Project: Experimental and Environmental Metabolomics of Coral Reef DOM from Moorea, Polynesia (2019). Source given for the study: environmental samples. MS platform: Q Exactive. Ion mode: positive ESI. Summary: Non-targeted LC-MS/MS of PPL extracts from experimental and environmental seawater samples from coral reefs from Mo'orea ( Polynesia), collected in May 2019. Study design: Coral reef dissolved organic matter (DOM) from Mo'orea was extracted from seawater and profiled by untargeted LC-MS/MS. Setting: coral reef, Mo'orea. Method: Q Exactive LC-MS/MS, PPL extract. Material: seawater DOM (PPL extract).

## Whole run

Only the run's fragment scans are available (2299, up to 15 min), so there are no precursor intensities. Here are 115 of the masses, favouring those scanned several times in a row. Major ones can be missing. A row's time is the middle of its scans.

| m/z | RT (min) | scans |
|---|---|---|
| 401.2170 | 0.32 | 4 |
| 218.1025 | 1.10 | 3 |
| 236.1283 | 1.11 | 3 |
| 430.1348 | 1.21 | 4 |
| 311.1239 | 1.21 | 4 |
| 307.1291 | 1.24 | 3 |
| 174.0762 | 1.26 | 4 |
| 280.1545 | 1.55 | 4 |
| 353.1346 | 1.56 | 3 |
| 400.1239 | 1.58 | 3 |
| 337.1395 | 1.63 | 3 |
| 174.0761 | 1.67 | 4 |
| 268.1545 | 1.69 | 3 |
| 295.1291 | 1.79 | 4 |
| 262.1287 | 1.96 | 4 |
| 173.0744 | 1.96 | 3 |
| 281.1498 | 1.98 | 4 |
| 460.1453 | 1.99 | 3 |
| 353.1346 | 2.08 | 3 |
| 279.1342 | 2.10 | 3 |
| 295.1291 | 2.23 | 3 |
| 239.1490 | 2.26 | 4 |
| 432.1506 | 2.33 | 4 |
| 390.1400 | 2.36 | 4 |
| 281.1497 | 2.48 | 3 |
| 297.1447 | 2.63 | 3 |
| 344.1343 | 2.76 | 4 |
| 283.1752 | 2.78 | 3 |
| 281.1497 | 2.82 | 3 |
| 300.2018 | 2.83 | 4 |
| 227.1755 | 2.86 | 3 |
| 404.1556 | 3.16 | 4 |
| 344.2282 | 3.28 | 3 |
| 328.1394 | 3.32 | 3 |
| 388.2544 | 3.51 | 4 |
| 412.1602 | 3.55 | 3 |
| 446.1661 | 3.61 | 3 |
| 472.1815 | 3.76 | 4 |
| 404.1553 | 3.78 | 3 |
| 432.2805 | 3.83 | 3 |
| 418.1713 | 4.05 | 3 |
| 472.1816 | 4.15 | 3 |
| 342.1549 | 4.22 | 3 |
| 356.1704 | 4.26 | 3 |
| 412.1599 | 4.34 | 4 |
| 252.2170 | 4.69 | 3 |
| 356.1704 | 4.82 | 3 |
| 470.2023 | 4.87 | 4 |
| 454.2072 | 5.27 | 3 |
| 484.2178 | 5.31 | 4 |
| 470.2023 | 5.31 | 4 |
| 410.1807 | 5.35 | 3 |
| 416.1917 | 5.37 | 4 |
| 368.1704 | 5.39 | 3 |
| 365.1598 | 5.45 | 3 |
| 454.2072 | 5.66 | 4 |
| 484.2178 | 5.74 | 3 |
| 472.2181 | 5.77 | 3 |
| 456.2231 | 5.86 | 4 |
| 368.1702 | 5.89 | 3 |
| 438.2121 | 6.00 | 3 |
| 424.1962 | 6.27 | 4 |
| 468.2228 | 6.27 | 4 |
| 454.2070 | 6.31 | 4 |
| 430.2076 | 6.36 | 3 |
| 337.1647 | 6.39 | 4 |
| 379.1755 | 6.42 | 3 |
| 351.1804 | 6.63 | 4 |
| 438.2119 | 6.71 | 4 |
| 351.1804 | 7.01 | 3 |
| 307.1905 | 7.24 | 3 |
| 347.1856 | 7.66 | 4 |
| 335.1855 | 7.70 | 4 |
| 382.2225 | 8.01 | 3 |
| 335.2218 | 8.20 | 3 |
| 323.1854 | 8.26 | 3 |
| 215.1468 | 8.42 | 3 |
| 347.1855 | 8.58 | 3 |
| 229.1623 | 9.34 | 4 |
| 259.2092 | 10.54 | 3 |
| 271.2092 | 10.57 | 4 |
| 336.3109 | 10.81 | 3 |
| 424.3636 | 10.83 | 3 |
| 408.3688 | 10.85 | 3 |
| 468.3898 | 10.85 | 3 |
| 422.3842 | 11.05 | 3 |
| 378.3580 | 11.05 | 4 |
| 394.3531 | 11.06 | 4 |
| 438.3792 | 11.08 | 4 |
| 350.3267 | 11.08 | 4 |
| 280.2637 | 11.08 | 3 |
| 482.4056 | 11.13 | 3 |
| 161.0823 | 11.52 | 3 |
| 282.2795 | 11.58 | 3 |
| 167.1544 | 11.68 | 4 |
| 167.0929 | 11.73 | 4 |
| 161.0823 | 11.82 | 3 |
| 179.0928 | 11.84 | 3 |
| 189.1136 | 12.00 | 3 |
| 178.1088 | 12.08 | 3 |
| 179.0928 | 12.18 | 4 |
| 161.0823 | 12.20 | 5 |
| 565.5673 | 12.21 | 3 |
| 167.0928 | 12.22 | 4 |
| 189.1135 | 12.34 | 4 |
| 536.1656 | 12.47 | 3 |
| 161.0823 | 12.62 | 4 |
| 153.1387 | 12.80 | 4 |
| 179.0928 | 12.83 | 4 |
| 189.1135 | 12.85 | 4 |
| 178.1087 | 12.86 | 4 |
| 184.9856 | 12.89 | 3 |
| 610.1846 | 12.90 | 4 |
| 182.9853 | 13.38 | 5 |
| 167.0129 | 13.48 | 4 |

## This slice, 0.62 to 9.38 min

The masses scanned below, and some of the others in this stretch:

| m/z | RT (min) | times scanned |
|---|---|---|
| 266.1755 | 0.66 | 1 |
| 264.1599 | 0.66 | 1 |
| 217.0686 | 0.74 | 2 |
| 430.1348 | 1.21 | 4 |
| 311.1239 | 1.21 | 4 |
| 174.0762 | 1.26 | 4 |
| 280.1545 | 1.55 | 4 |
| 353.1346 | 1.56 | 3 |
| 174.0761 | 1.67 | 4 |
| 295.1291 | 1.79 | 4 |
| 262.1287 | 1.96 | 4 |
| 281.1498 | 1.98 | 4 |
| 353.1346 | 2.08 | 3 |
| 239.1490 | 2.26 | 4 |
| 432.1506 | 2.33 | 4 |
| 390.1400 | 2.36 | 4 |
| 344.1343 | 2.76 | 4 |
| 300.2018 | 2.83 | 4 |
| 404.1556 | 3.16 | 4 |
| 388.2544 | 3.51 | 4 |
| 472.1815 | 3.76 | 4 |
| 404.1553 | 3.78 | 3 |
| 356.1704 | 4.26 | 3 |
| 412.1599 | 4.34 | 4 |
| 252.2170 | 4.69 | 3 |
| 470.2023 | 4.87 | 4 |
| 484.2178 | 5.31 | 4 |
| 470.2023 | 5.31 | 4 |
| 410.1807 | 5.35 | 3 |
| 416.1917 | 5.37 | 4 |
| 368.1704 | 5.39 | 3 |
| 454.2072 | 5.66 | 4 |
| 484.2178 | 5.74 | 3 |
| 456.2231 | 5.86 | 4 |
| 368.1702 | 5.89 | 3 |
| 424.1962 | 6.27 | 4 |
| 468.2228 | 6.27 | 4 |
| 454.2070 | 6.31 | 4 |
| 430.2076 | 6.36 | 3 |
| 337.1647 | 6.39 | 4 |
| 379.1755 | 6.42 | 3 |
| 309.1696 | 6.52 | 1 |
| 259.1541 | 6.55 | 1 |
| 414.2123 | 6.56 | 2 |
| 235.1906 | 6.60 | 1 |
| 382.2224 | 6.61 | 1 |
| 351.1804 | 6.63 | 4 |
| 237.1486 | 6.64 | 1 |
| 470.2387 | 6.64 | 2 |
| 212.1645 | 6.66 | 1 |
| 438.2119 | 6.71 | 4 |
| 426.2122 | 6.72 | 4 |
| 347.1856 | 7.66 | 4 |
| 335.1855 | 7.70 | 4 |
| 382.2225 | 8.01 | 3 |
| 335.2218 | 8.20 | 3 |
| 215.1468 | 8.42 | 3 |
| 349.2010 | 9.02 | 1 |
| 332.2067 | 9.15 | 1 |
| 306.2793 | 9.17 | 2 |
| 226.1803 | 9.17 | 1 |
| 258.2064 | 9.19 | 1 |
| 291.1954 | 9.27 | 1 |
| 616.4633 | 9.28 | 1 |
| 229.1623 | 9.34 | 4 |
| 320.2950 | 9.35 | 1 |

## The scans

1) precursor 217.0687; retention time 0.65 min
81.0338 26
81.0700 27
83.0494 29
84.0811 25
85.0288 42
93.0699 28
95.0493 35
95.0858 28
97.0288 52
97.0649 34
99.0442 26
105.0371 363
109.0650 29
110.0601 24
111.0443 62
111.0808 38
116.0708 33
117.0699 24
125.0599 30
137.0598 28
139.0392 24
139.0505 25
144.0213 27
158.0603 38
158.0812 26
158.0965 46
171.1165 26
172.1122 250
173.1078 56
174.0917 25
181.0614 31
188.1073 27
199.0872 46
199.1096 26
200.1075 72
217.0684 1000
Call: Ion formula probably C7H14NaO6+. This scan alone may not settle the call.

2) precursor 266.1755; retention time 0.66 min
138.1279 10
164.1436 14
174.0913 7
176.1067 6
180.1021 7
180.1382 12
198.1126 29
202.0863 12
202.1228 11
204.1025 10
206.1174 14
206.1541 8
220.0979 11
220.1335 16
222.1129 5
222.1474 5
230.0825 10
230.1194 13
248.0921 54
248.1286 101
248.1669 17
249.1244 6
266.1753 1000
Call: The ion is C15H24NO3+. This scan alone may not settle the call.

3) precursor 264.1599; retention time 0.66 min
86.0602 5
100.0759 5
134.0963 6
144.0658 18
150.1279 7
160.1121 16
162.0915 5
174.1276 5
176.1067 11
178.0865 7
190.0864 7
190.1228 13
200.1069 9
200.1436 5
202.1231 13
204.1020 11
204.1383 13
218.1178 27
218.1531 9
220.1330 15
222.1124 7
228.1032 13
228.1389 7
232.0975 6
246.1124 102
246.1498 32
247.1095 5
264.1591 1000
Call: The ion is C15H22NO3+. Estimated probability 0.95.
Peak assignments:
86.0602 C4H8NO+
100.0759 C5H10NO+
134.0963 C9H12N+
144.0658 C6H10NO3+
150.1279 C10H16N+
160.1121 C11H14N+
162.0915 C10H12NO+
174.1276 C12H16N+ loss of C3H6O3
176.1067 C11H14NO+ loss of C4H8O2
178.0865 C10H12NO2+ loss of C5H10O
190.0864 C11H12NO2+ loss of C4H10O
190.1228 C12H16NO+ loss of C3H6O2
200.1069 C13H14NO+
200.1436 C14H18N+ loss of CH2O2 + H2O
202.1231 C13H16NO+ loss of C2H6O2
204.1020 C12H14NO2+ loss of C3H8O
204.1383 C13H18NO+ loss of C2H4O2
218.1178 C13H16NO2+ loss of C2H6O
220.1330 C13H18NO2+ loss of C2H4O
222.1124 C12H16NO3+ loss of C3H6
228.1389 C15H18NO+ loss of 2 H2O
246.1498 C15H20NO2+ loss of H2O
264.1591 C15H22NO3+ (precursor)

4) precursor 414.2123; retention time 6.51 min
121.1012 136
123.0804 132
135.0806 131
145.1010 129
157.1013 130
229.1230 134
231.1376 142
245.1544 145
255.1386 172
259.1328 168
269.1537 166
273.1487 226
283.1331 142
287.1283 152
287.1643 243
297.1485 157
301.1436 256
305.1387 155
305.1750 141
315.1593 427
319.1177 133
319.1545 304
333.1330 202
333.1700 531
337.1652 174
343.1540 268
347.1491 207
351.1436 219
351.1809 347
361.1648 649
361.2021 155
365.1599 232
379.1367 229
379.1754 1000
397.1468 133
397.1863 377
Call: C20H32NO8+; most likely C20H28O8 as [M+NH4]+. No structure assigned. Estimated probability 0.97.
Peak assignments:
121.1012 C9H13+
123.0804 C8H11O+
135.0806 C9H11O+
145.1010 C11H13+
157.1013 C12H13+
231.1376 C15H19O2+
245.1544 C16H21O2+
255.1386 C17H19O2+
269.1537 C18H21O2+
273.1487 C17H21O3+
283.1331 C18H19O3+
287.1283 C17H19O4+
287.1643 C18H23O3+
297.1485 C19H21O3+
301.1436 C18H21O4+
305.1387 C17H21O5+
305.1750 C18H25O4+
315.1593 C19H23O4+
319.1177 C17H19O6+
319.1545 C18H23O5+
333.1330 C18H21O6+
333.1700 C19H25O5+
337.1652 C18H25O6+ loss of C2H7NO2
343.1540 C20H23O5+
347.1491 C19H23O6+
351.1436 C18H23O7+
351.1809 C19H27O6+ loss of CH5NO2
361.1648 C20H25O6+ loss of 2 H2O + NH3
365.1599 C19H25O7+
379.1754 C20H27O7+ loss of H2O + NH3
397.1863 C20H29O8+ loss of NH3

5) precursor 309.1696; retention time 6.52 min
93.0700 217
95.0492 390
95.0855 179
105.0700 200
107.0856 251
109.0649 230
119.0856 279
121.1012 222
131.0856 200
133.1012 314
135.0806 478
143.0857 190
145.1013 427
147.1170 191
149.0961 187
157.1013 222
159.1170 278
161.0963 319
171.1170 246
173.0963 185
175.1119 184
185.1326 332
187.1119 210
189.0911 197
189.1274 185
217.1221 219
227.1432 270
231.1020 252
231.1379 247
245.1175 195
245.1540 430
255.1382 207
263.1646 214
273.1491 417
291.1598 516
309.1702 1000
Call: The ion is C17H25O5+. Estimated probability 1.00.
Peak assignments:
93.0700 C7H9+
95.0492 C6H7O+
95.0855 C7H11+
105.0700 C8H9+
107.0856 C8H11+
109.0649 C7H9O+
119.0856 C9H11+
121.1012 C9H13+
131.0856 C10H11+
133.1012 C10H13+
135.0806 C9H11O+
143.0857 C11H11+
145.1013 C11H13+
147.1170 C11H15+
149.0961 C10H13O+
157.1013 C12H13+
159.1170 C12H15+
161.0963 C11H13O+
171.1170 C13H15+
173.0963 C12H13O+
175.1119 C12H15O+
185.1326 C14H17+
187.1119 C13H15O+
189.0911 C12H13O2+
189.1274 C13H17O+
217.1221 C14H17O2+ loss of C3H8O3
227.1432 C16H19O+
231.1020 C14H15O3+
231.1379 C15H19O2+ loss of C2H6O3
245.1175 C15H17O3+
245.1540 C16H21O2+ loss of CH2O2 + H2O
255.1382 C17H19O2+ loss of 3 H2O
263.1646 C16H23O3+ loss of CH2O2
273.1491 C17H21O3+ loss of 2 H2O
291.1598 C17H23O4+ loss of H2O
309.1702 C17H25O5+ (precursor)

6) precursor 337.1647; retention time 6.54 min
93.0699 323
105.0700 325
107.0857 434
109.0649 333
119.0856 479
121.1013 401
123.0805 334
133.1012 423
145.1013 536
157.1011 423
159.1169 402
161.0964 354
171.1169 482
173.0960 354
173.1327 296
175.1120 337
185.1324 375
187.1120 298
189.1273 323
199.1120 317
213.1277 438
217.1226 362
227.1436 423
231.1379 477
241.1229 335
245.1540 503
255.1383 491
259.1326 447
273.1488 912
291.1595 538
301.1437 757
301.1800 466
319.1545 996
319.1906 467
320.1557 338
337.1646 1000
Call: The ion is C18H25O6+. Estimated probability 1.00.
Peak assignments:
93.0699 C7H9+
105.0700 C8H9+
107.0857 C8H11+
109.0649 C7H9O+
119.0856 C9H11+
121.1013 C9H13+
123.0805 C8H11O+
133.1012 C10H13+
145.1013 C11H13+
157.1011 C12H13+
159.1169 C12H15+
161.0964 C11H13O+
171.1169 C13H15+
173.0960 C12H13O+
173.1327 C13H17+
175.1120 C12H15O+
185.1324 C14H17+
187.1120 C13H15O+
189.1273 C13H17O+
199.1120 C14H15O+
213.1277 C15H17O+
217.1226 C14H17O2+
227.1436 C16H19O+
231.1379 C15H19O2+
241.1229 C16H17O2+
245.1540 C16H21O2+ loss of C2H4O4
255.1383 C17H19O2+
259.1326 C16H19O3+ loss of C2H6O3
273.1488 C17H21O3+ loss of CH2O2 + H2O
291.1595 C17H23O4+ loss of CH2O2
301.1437 C18H21O4+ loss of 2 H2O
319.1545 C18H23O5+ loss of H2O
337.1646 C18H25O6+ (precursor)

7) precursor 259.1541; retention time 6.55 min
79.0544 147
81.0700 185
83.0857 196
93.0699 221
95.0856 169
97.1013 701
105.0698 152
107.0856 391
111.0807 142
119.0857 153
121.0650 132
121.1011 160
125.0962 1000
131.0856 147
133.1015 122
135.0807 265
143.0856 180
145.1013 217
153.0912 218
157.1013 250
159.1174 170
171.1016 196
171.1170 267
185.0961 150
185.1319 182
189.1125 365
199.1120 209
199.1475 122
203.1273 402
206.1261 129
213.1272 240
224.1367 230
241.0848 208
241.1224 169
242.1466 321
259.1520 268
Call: The ion is C13H23O5+. Estimated probability 1.00.
Peak assignments:
79.0544 C6H7+
81.0700 C6H9+
83.0857 C6H11+
93.0699 C7H9+
95.0856 C7H11+
97.1013 C7H13+
105.0698 C8H9+
107.0856 C8H11+
111.0807 C7H11O+
119.0857 C9H11+
121.0650 C8H9O+
121.1011 C9H13+
125.0962 C8H13O+
131.0856 C10H11+
133.1015 C10H13+
135.0807 C9H11O+
143.0856 C11H11+
145.1013 C11H13+
153.0912 C9H13O2+
157.1013 C12H13+
159.1174 C12H15+
171.1016 C9H15O3+ loss of C4H8O2
189.1125 C9H17O4+ loss of C4H6O
203.1273 C10H19O4+ loss of C3H4O
259.1520 C13H23O5+ (precursor)

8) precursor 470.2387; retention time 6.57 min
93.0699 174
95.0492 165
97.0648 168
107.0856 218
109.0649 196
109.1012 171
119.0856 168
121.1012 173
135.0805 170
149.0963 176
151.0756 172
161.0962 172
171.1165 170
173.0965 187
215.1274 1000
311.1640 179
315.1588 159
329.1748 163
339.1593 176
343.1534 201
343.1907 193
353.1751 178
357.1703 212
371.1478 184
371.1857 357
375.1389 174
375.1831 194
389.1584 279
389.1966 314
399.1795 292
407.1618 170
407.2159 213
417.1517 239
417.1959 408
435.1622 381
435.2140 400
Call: The ion is C23H36NO9+. Estimated probability 0.99.
Peak assignments:
93.0699 C7H9+
95.0492 C6H7O+
97.0648 C6H9O+
107.0856 C8H11+
109.0649 C7H9O+
109.1012 C8H13+
119.0856 C9H11+
121.1012 C9H13+
135.0805 C9H11O+
149.0963 C10H13O+
151.0756 C9H11O2+
161.0962 C11H13O+
171.1165 C13H15+
173.0965 C12H13O+
215.1274 C11H19O4+
311.1640 C20H23O3+
329.1748 C20H25O4+
339.1593 C21H23O4+
343.1534 C20H23O5+
343.1907 C21H27O4+
353.1751 C22H25O4+
357.1703 C21H25O5+
371.1857 C22H27O5+
389.1966 C22H29O6+
399.1795 C23H27O6+

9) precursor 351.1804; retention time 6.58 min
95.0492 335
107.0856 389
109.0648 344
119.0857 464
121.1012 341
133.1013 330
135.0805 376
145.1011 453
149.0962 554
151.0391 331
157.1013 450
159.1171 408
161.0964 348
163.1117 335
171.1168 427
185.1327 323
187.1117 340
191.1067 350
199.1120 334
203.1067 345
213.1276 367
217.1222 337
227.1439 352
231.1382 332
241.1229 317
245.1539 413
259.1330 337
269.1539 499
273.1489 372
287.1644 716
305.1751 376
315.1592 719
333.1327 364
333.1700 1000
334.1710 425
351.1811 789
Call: The ion is C19H27O6+. Estimated probability 1.00.
Peak assignments:
95.0492 C6H7O+
107.0856 C8H11+
109.0648 C7H9O+
119.0857 C9H11+
121.1012 C9H13+
133.1013 C10H13+
135.0805 C9H11O+
145.1011 C11H13+
149.0962 C10H13O+
151.0391 C8H7O3+
157.1013 C12H13+
159.1171 C12H15+
161.0964 C11H13O+
163.1117 C11H15O+
171.1168 C13H15+
185.1327 C14H17+
187.1117 C13H15O+
191.1067 C12H15O2+
199.1120 C14H15O+
203.1067 C13H15O2+
213.1276 C15H17O+
217.1222 C14H17O2+
227.1439 C16H19O+
231.1382 C15H19O2+
241.1229 C16H17O2+
245.1539 C16H21O2+
259.1330 C16H19O3+ loss of C3H8O3
269.1539 C18H21O2+
273.1489 C17H21O3+ loss of C2H6O3
287.1644 C18H23O3+ loss of CH2O2 + H2O
305.1751 C18H25O4+ loss of CH2O2
315.1592 C19H23O4+ loss of 2 H2O
333.1700 C19H25O5+ loss of H2O
351.1811 C19H27O6+ (precursor)

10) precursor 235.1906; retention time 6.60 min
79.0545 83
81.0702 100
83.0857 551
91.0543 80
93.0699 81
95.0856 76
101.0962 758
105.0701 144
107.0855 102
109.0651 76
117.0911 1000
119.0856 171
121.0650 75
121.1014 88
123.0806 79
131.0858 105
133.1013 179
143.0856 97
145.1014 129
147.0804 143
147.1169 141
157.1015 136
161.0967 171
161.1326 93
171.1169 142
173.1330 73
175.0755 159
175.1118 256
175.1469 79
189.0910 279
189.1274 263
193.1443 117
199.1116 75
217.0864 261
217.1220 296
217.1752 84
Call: C12H27O4+; most likely C12H26O4 as [M+H]+. No structure assigned. Estimated probability 0.95.
Peak assignments:
79.0545 C6H7+
81.0702 C6H9+
83.0857 C6H11+
91.0543 C7H7+
93.0699 C7H9+
95.0856 C7H11+
101.0962 C6H13O+
105.0701 C8H9+
107.0855 C8H11+
109.0651 C7H9O+
117.0911 C6H13O2+
119.0856 C9H11+
121.1014 C9H13+
123.0806 C8H11O+
133.1013 C10H13+
147.1169 C11H15+
193.1443 C9H21O4+ loss of C3H6

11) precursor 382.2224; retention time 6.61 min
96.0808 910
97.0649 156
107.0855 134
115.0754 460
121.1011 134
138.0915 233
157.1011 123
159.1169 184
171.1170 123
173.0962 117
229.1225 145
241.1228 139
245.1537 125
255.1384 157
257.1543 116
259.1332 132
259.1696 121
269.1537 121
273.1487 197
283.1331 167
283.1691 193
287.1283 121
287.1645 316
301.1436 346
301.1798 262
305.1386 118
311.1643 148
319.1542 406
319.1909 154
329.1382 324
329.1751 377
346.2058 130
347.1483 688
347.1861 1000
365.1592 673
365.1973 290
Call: The ion is C20H32NO6+. Estimated probability 1.00.
Peak assignments:
97.0649 C6H9O+
107.0855 C8H11+
115.0754 C6H11O2+
121.1011 C9H13+
157.1011 C12H13+
159.1169 C12H15+
171.1170 C13H15+
173.0962 C12H13O+
245.1537 C16H21O2+
255.1384 C17H19O2+
257.1543 C17H21O2+
259.1696 C17H23O2+
269.1537 C18H21O2+
273.1487 C17H21O3+
283.1331 C18H19O3+
283.1691 C19H23O2+
287.1283 C17H19O4+
287.1645 C18H23O3+
301.1436 C18H21O4+
301.1798 C19H25O3+
305.1386 C17H21O5+
311.1643 C20H23O3+
319.1542 C18H23O5+
319.1909 C19H27O4+ loss of CH5NO2
329.1751 C20H25O4+ loss of 2 H2O + NH3
347.1861 C20H27O5+ loss of H2O + NH3
365.1973 C20H29O6+ loss of NH3

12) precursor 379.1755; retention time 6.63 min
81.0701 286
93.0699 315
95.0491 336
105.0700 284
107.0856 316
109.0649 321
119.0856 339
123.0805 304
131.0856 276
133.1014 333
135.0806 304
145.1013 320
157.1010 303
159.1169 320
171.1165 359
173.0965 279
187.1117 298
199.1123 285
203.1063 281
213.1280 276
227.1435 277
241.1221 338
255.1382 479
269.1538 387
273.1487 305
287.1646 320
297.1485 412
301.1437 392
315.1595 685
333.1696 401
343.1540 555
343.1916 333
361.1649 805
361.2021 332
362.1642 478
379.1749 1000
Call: The ion is C20H27O7+. Estimated probability 1.00.
Peak assignments:
81.0701 C6H9+
93.0699 C7H9+
95.0491 C6H7O+
105.0700 C8H9+
107.0856 C8H11+
109.0649 C7H9O+
119.0856 C9H11+
123.0805 C8H11O+
131.0856 C10H11+
133.1014 C10H13+
135.0806 C9H11O+
145.1013 C11H13+
157.1010 C12H13+
159.1169 C12H15+
171.1165 C13H15+
173.0965 C12H13O+
187.1117 C13H15O+
199.1123 C14H15O+
203.1063 C13H15O2+
213.1280 C15H17O+
227.1435 C16H19O+
241.1221 C16H17O2+
255.1382 C17H19O2+
269.1538 C18H21O2+
273.1487 C17H21O3+
287.1646 C18H23O3+ loss of C2H4O4
297.1485 C19H21O3+
301.1437 C18H21O4+ loss of C2H6O3
315.1595 C19H23O4+ loss of CH2O2 + H2O
333.1696 C19H25O5+ loss of CH2O2
343.1540 C20H23O5+ loss of 2 H2O
361.1649 C20H25O6+ loss of H2O
379.1749 C20H27O7+ (precursor)

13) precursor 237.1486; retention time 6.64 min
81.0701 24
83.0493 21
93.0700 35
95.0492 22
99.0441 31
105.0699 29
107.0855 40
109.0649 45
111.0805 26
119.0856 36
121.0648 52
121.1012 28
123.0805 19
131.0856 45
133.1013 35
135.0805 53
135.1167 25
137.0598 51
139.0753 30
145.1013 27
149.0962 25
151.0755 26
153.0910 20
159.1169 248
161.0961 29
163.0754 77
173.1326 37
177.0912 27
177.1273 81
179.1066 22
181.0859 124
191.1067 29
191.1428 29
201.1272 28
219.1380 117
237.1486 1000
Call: C14H21O3+; most likely C14H20O3 as [M+H]+. No structure assigned. Estimated probability 0.90.
Peak assignments:
81.0701 C6H9+
83.0493 C5H7O+
93.0700 C7H9+
95.0492 C6H7O+
99.0441 C5H7O2+
105.0699 C8H9+
107.0855 C8H11+
109.0649 C7H9O+
111.0805 C7H11O+
119.0856 C9H11+
121.0648 C8H9O+
121.1012 C9H13+
123.0805 C8H11O+
131.0856 C10H11+
133.1013 C10H13+
135.0805 C9H11O+
135.1167 C10H15+
137.0598 C8H9O2+
139.0753 C8H11O2+ loss of C6H10O
145.1013 C11H13+ loss of C3H8O3
149.0962 C10H13O+ loss of C4H8O2
151.0755 C9H11O2+ loss of C5H10O
153.0910 C9H13O2+ loss of C5H8O
159.1169 C12H15+ loss of C2H6O3
161.0961 C11H13O+ loss of C3H8O2
163.0754 C10H11O2+ loss of C4H10O
173.1326 C13H17+ loss of CH2O2 + H2O
177.0912 C11H13O2+ loss of C3H8O
177.1273 C12H17O+ loss of C2H4O2
179.1066 C11H15O2+ loss of C3H6O
181.0859 C10H13O3+ loss of C4H8
191.1067 C12H15O2+ loss of C2H6O
191.1428 C13H19O+ loss of CH2O2
201.1272 C14H17O+ loss of 2 H2O
219.1380 C14H19O2+ loss of H2O
237.1486 C14H21O3+ (precursor)

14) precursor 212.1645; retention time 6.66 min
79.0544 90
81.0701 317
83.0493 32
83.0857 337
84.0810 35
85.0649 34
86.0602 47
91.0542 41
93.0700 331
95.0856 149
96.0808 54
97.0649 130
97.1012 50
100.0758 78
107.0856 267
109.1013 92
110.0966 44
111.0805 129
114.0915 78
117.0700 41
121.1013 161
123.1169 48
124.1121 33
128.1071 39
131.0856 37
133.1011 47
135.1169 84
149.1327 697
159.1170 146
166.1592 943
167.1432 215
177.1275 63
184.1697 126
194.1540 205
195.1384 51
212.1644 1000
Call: The ion is C12H22NO2+. Estimated probability 1.00.
Peak assignments:
79.0544 C6H7+
81.0701 C6H9+
83.0857 C6H11+
86.0602 C4H8NO+
91.0542 C7H7+
93.0700 C7H9+
95.0856 C7H11+
96.0808 C6H10N+
97.0649 C6H9O+
97.1012 C7H13+
100.0758 C5H10NO+
107.0856 C8H11+
109.1013 C8H13+
110.0966 C7H12N+
111.0805 C7H11O+
114.0915 C6H12NO+ loss of C6H10O
117.0700 C9H9+
121.1013 C9H13+ loss of C3H9NO2
123.1169 C9H15+ loss of C3H7NO2
128.1071 C7H14NO+ loss of C5H8O
133.1011 C10H13+
135.1169 C10H15+ loss of C2H7NO2
149.1327 C11H17+ loss of CH5NO2
159.1170 C12H15+ loss of 2 H2O + NH3
166.1592 C11H20N+ loss of CH2O2
167.1432 C11H19O+ loss of CH3NO
177.1275 C12H17O+ loss of H2O + NH3
184.1697 C11H22NO+ loss of CO
194.1540 C12H20NO+ loss of H2O
195.1384 C12H19O2+ loss of NH3
212.1644 C12H22NO2+ (precursor)

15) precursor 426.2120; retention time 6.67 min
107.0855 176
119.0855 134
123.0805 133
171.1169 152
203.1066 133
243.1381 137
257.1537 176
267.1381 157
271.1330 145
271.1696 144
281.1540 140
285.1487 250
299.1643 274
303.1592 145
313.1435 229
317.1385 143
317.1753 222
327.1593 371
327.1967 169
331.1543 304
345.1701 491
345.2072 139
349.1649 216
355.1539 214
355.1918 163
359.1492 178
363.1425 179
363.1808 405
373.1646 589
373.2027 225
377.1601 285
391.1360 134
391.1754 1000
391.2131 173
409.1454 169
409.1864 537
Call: C21H32NO8+; most likely C21H28O8 as [M+NH4]+. No structure assigned. Estimated probability 0.93.
Peak assignments:
107.0855 C8H11+
119.0855 C9H11+
123.0805 C8H11O+
171.1169 C13H15+
203.1066 C13H15O2+
243.1381 C16H19O2+
257.1537 C17H21O2+
267.1381 C18H19O2+
271.1696 C18H23O2+
281.1540 C19H21O2+
285.1487 C18H21O3+
299.1643 C19H23O3+
303.1592 C18H23O4+
313.1435 C19H21O4+
317.1385 C18H21O5+
317.1753 C19H25O4+
327.1593 C20H23O4+
331.1543 C19H23O5+
345.1701 C20H25O5+
349.1649 C19H25O6+ loss of C2H7NO2
355.1539 C21H23O5+
359.1492 C20H23O6+
363.1808 C20H27O6+ loss of CH5NO2
373.1646 C21H25O6+ loss of 2 H2O + NH3
377.1601 C20H25O7+
391.1754 C21H27O7+ loss of H2O + NH3
409.1864 C21H29O8+ loss of NH3

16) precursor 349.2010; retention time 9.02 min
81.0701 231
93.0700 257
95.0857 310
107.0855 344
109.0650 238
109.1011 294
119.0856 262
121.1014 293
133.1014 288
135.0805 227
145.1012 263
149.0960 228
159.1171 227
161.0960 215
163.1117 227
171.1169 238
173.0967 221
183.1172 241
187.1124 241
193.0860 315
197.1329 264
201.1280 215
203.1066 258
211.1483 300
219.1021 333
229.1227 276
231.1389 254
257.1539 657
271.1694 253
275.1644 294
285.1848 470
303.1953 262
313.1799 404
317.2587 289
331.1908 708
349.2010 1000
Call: C20H29O5+; most likely C20H28O5 as [M+H]+. No structure assigned. Estimated probability 0.77.
Peak assignments:
81.0701 C6H9+
93.0700 C7H9+
95.0857 C7H11+
107.0855 C8H11+
109.0650 C7H9O+
109.1011 C8H13+
119.0856 C9H11+
121.1014 C9H13+
133.1014 C10H13+
135.0805 C9H11O+
145.1012 C11H13+
149.0960 C10H13O+
159.1171 C12H15+
161.0960 C11H13O+
163.1117 C11H15O+
171.1169 C13H15+
173.0967 C12H13O+
183.1172 C14H15+
187.1124 C13H15O+
193.0860 C11H13O3+
197.1329 C15H17+
201.1280 C14H17O+
203.1066 C13H15O2+
211.1483 C16H19+
219.1021 C13H15O3+
229.1227 C15H17O2+
231.1389 C15H19O2+
257.1539 C17H21O2+ loss of C3H8O3
271.1694 C18H23O2+ loss of C2H6O3
275.1644 C17H23O3+ loss of C3H6O2
285.1848 C19H25O2+ loss of CH2O2 + H2O
303.1953 C19H27O3+ loss of CH2O2
313.1799 C20H25O3+ loss of 2 H2O
331.1908 C20H27O4+ loss of H2O
349.2010 C20H29O5+ (precursor)

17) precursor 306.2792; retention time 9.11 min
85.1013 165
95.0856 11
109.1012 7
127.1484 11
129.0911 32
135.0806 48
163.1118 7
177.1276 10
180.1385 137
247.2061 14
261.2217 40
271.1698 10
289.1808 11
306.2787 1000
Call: C20H36NO+; most likely C20H35NO as [M+H]+. No structure assigned. Estimated probability 0.80.
Peak assignments:
85.1013 C6H13+
95.0856 C7H11+
127.1484 C9H19+
135.0806 C9H11O+
163.1118 C11H15O+
177.1276 C12H17O+
180.1385 C11H18NO+
247.2061 C17H27O+ loss of C3H9N
261.2217 C18H29O+ loss of C2H7N
306.2787 C20H36NO+ (precursor)

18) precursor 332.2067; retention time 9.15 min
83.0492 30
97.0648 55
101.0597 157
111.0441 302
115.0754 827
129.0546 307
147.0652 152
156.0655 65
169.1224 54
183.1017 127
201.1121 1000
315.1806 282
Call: C16H30NO6+; most likely C16H26O6 as [M+NH4]+. No structure assigned. Estimated probability 0.99.
Peak assignments:
97.0648 C6H9O+
101.0597 C5H9O2+
111.0441 C6H7O2+
115.0754 C6H11O2+
129.0546 C6H9O3+
147.0652 C6H11O4+
156.0655 C7H10NO3+
169.1224 C10H17O2+
183.1017 C10H15O3+
201.1121 C10H17O4+
315.1806 C16H27O6+ loss of NH3

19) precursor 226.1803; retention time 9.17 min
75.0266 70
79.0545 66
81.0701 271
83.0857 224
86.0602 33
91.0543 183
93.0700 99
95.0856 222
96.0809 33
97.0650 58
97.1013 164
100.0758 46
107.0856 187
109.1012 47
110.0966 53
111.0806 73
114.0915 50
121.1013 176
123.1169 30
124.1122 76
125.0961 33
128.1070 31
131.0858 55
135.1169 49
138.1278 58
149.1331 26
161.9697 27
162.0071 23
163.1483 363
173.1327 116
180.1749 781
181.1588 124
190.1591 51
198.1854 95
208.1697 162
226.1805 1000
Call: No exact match. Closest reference: Brassylic acid, O=C(O)CCCCCCCCCCCC(=O)O ([M+H-H2O]+ 227.1642), shifted by -0.9840 (+HN -O). 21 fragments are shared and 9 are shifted. Ion formula C13H24NO2+. Most simply O replaced by NH (such as acid to amide), position undetermined. The scaffold is a hypothesis.
Peak assignments:
79.0545 C6H7+
81.0701 C6H9+
83.0857 C6H11+
91.0543 C7H7+
93.0700 C7H9+
95.0856 C7H11+
96.0809 C6H10N+
97.0650 C6H9O+
97.1013 C7H13+
100.0758 C5H10NO+
107.0856 C8H11+
109.1012 C8H13+
110.0966 C7H12N+
111.0806 C7H11O+
114.0915 C6H12NO+
121.1013 C9H13+
123.1169 C9H15+
124.1122 C8H14N+
125.0961 C8H13O+
128.1070 C7H14NO+ loss of C6H10O
131.0858 C10H11+
135.1169 C10H15+ loss of C3H9NO2
138.1278 C9H16N+ loss of C4H8O2
149.1331 C11H17+ loss of C2H7NO2
163.1483 C12H19+ loss of CH5NO2
173.1327 C13H17+ loss of 2 H2O + NH3
180.1749 C12H22N+ loss of CH2O2
181.1588 C12H21O+ loss of CH3NO
190.1591 C13H20N+ loss of 2 H2O
208.1697 C13H22NO+ loss of H2O
226.1805 C13H24NO2+ (precursor)

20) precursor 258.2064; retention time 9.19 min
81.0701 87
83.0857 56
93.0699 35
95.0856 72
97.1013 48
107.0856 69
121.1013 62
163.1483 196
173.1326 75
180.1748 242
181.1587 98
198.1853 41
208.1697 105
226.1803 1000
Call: The ion is C14H28NO3+. Estimated probability 1.00.
Peak assignments:
81.0701 C6H9+
83.0857 C6H11+
95.0856 C7H11+
97.1013 C7H13+
107.0856 C8H11+
121.1013 C9H13+
163.1483 C12H19+
173.1326 C13H17+
180.1748 C12H22N+ loss of C2H6O3
181.1587 C12H21O+ loss of C2H7NO2
198.1853 C12H24NO+ loss of C2H4O2
208.1697 C13H22NO+
226.1803 C13H24NO2+ loss of CH4O

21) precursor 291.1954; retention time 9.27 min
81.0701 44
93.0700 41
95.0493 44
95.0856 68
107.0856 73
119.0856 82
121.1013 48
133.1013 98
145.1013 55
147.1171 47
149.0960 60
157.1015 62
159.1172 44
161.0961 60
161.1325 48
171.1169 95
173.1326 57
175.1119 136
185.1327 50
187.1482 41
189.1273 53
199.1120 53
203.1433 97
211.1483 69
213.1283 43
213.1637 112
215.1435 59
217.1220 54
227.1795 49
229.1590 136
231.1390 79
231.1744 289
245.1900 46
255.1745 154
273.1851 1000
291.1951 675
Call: C18H27O3+; most likely C18H26O3 as [M+H]+. No structure assigned. Estimated probability 0.97.
Peak assignments:
81.0701 C6H9+
93.0700 C7H9+
95.0493 C6H7O+
95.0856 C7H11+
107.0856 C8H11+
119.0856 C9H11+
121.1013 C9H13+
133.1013 C10H13+
145.1013 C11H13+
147.1171 C11H15+
149.0960 C10H13O+
157.1015 C12H13+
159.1172 C12H15+
161.0961 C11H13O+
161.1325 C12H17+
171.1169 C13H15+
173.1326 C13H17+
175.1119 C12H15O+
185.1327 C14H17+
187.1482 C14H19+
189.1273 C13H17O+
203.1433 C14H19O+ loss of C4H8O2
211.1483 C16H19+
213.1283 C15H17O+
213.1637 C16H21+ loss of C2H6O3
215.1435 C15H19O+ loss of C3H8O2
217.1220 C14H17O2+ loss of C4H10O
227.1795 C17H23+ loss of CH2O2 + H2O
229.1590 C16H21O+ loss of C2H6O2
231.1390 C15H19O2+ loss of C3H8O
231.1744 C16H23O+ loss of C2H4O2
245.1900 C17H25O+ loss of CH2O2
255.1745 C18H23O+ loss of 2 H2O
273.1851 C18H25O2+ loss of H2O
291.1951 C18H27O3+ (precursor)

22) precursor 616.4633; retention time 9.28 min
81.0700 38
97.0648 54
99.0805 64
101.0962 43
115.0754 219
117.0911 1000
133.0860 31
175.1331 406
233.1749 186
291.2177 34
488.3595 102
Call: PPG (10), CC(O)COC(C)COC(C)COC(C)COC(C)COC(C)COC(C)COC(C)COC(C)COC(C)CO or a close isomer (C30H62O11, [M+NH4]+). Estimated probability 0.92. Class: Organooxygen compounds.
Peak assignments:
97.0648 C6H9O+
99.0805 C6H11O+
101.0962 C6H13O+
115.0754 C6H11O2+
117.0911 C6H13O2+
175.1331 C9H19O3+
233.1749 C12H25O4+
Ranked candidates for C30H62O11 [M+NH4]+:
PPG (10), CC(O)COC(C)COC(C)COC(C)COC(C)COC(C)COC(C)COC(C)COC(C)COC(C)CO 47%
CC(O)COC(C)COC(C)COC(C)COC(C)COCC(C)OCC(C)OCC(C)OCC(C)OCC(C)O 10%
none of these 43%

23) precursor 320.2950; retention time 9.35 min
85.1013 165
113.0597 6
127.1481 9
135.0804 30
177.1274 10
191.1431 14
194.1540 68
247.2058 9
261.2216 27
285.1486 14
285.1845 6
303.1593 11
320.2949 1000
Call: The ion is C21H38NO+. Estimated probability 0.98.
Peak assignments:
85.1013 C6H13+
127.1481 C9H19+
135.0804 C9H11O+
177.1274 C12H17O+
191.1431 C13H19O+
194.1540 C12H20NO+
247.2058 C17H27O+ loss of C4H11N
261.2216 C18H29O+ loss of C3H9N
320.2949 C21H38NO+ (precursor)

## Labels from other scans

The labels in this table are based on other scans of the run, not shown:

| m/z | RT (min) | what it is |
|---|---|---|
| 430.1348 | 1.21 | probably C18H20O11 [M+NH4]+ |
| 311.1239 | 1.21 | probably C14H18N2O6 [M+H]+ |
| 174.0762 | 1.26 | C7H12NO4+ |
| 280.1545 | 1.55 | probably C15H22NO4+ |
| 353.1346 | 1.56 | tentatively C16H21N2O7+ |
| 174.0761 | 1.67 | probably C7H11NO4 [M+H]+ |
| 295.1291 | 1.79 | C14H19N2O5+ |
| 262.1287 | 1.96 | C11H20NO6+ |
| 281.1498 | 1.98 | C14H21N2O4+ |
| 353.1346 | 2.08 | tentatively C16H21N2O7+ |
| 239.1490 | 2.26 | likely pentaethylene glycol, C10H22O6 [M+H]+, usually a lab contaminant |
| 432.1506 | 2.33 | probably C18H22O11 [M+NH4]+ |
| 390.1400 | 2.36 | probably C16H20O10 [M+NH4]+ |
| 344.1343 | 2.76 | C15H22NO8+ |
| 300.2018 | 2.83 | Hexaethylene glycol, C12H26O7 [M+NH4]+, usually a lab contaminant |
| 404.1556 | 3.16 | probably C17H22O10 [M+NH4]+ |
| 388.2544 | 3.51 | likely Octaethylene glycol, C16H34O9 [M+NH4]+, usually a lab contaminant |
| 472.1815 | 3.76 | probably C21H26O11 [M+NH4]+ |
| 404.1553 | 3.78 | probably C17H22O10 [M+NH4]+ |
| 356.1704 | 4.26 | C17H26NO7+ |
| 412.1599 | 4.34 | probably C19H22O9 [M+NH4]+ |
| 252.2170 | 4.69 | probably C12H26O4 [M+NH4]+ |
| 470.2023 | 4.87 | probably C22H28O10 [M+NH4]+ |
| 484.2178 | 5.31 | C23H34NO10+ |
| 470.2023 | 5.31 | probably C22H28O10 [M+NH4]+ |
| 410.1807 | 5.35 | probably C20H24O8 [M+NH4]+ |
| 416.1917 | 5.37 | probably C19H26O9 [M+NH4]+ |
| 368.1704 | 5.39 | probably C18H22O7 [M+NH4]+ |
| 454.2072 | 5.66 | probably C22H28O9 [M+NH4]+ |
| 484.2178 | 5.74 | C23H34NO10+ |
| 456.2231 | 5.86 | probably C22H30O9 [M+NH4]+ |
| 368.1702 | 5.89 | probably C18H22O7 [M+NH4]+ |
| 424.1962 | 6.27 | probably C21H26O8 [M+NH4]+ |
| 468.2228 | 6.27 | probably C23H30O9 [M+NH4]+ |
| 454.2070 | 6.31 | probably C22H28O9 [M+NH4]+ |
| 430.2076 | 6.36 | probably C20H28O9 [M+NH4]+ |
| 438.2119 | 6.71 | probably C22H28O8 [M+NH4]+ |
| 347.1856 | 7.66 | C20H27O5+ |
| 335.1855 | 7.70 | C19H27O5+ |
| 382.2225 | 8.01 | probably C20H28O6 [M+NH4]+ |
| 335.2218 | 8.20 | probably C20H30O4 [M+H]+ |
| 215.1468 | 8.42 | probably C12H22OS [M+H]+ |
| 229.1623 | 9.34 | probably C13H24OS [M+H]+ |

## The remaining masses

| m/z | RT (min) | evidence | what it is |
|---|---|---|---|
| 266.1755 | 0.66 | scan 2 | probably C15H24NO3+ |
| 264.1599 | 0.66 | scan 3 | C15H22NO3+ |
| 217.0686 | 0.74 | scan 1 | tentatively C7H14NaO6+ |
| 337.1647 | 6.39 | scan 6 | C18H25O6+ |
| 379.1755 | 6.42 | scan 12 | C20H27O7+ |
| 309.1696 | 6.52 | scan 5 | C17H25O5+ |
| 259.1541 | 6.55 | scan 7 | C13H23O5+ |
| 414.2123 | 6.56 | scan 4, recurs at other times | probably C20H28O8 [M+NH4]+ (perhaps background, or a peak's tail) |
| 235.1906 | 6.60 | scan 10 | probably C12H26O4 [M+H]+ |
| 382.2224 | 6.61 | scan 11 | C20H32NO6+ |
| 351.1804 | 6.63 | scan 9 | C19H27O6+ |
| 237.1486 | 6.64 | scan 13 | probably C14H20O3 [M+H]+ |
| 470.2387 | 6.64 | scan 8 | C23H36NO9+ |
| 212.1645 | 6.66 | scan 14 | C12H22NO2+ |
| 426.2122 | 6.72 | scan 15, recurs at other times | probably C21H28O8 [M+NH4]+ (perhaps background, or a peak's tail) |
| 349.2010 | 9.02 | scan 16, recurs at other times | probably C20H28O5 [M+H]+ (perhaps background, or a peak's tail) |
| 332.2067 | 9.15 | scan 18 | probably C16H26O6 [M+NH4]+ |
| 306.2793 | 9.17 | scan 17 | probably C20H35NO [M+H]+ |
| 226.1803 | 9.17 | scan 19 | C13H24NO2+ |
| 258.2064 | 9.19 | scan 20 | C14H28NO3+ |
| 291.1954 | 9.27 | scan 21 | probably C18H26O3 [M+H]+ |
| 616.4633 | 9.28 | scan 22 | PPG (10) or an isomer, C30H62O11 [M+NH4]+, usually a lab contaminant |
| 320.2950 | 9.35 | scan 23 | C21H38NO+ |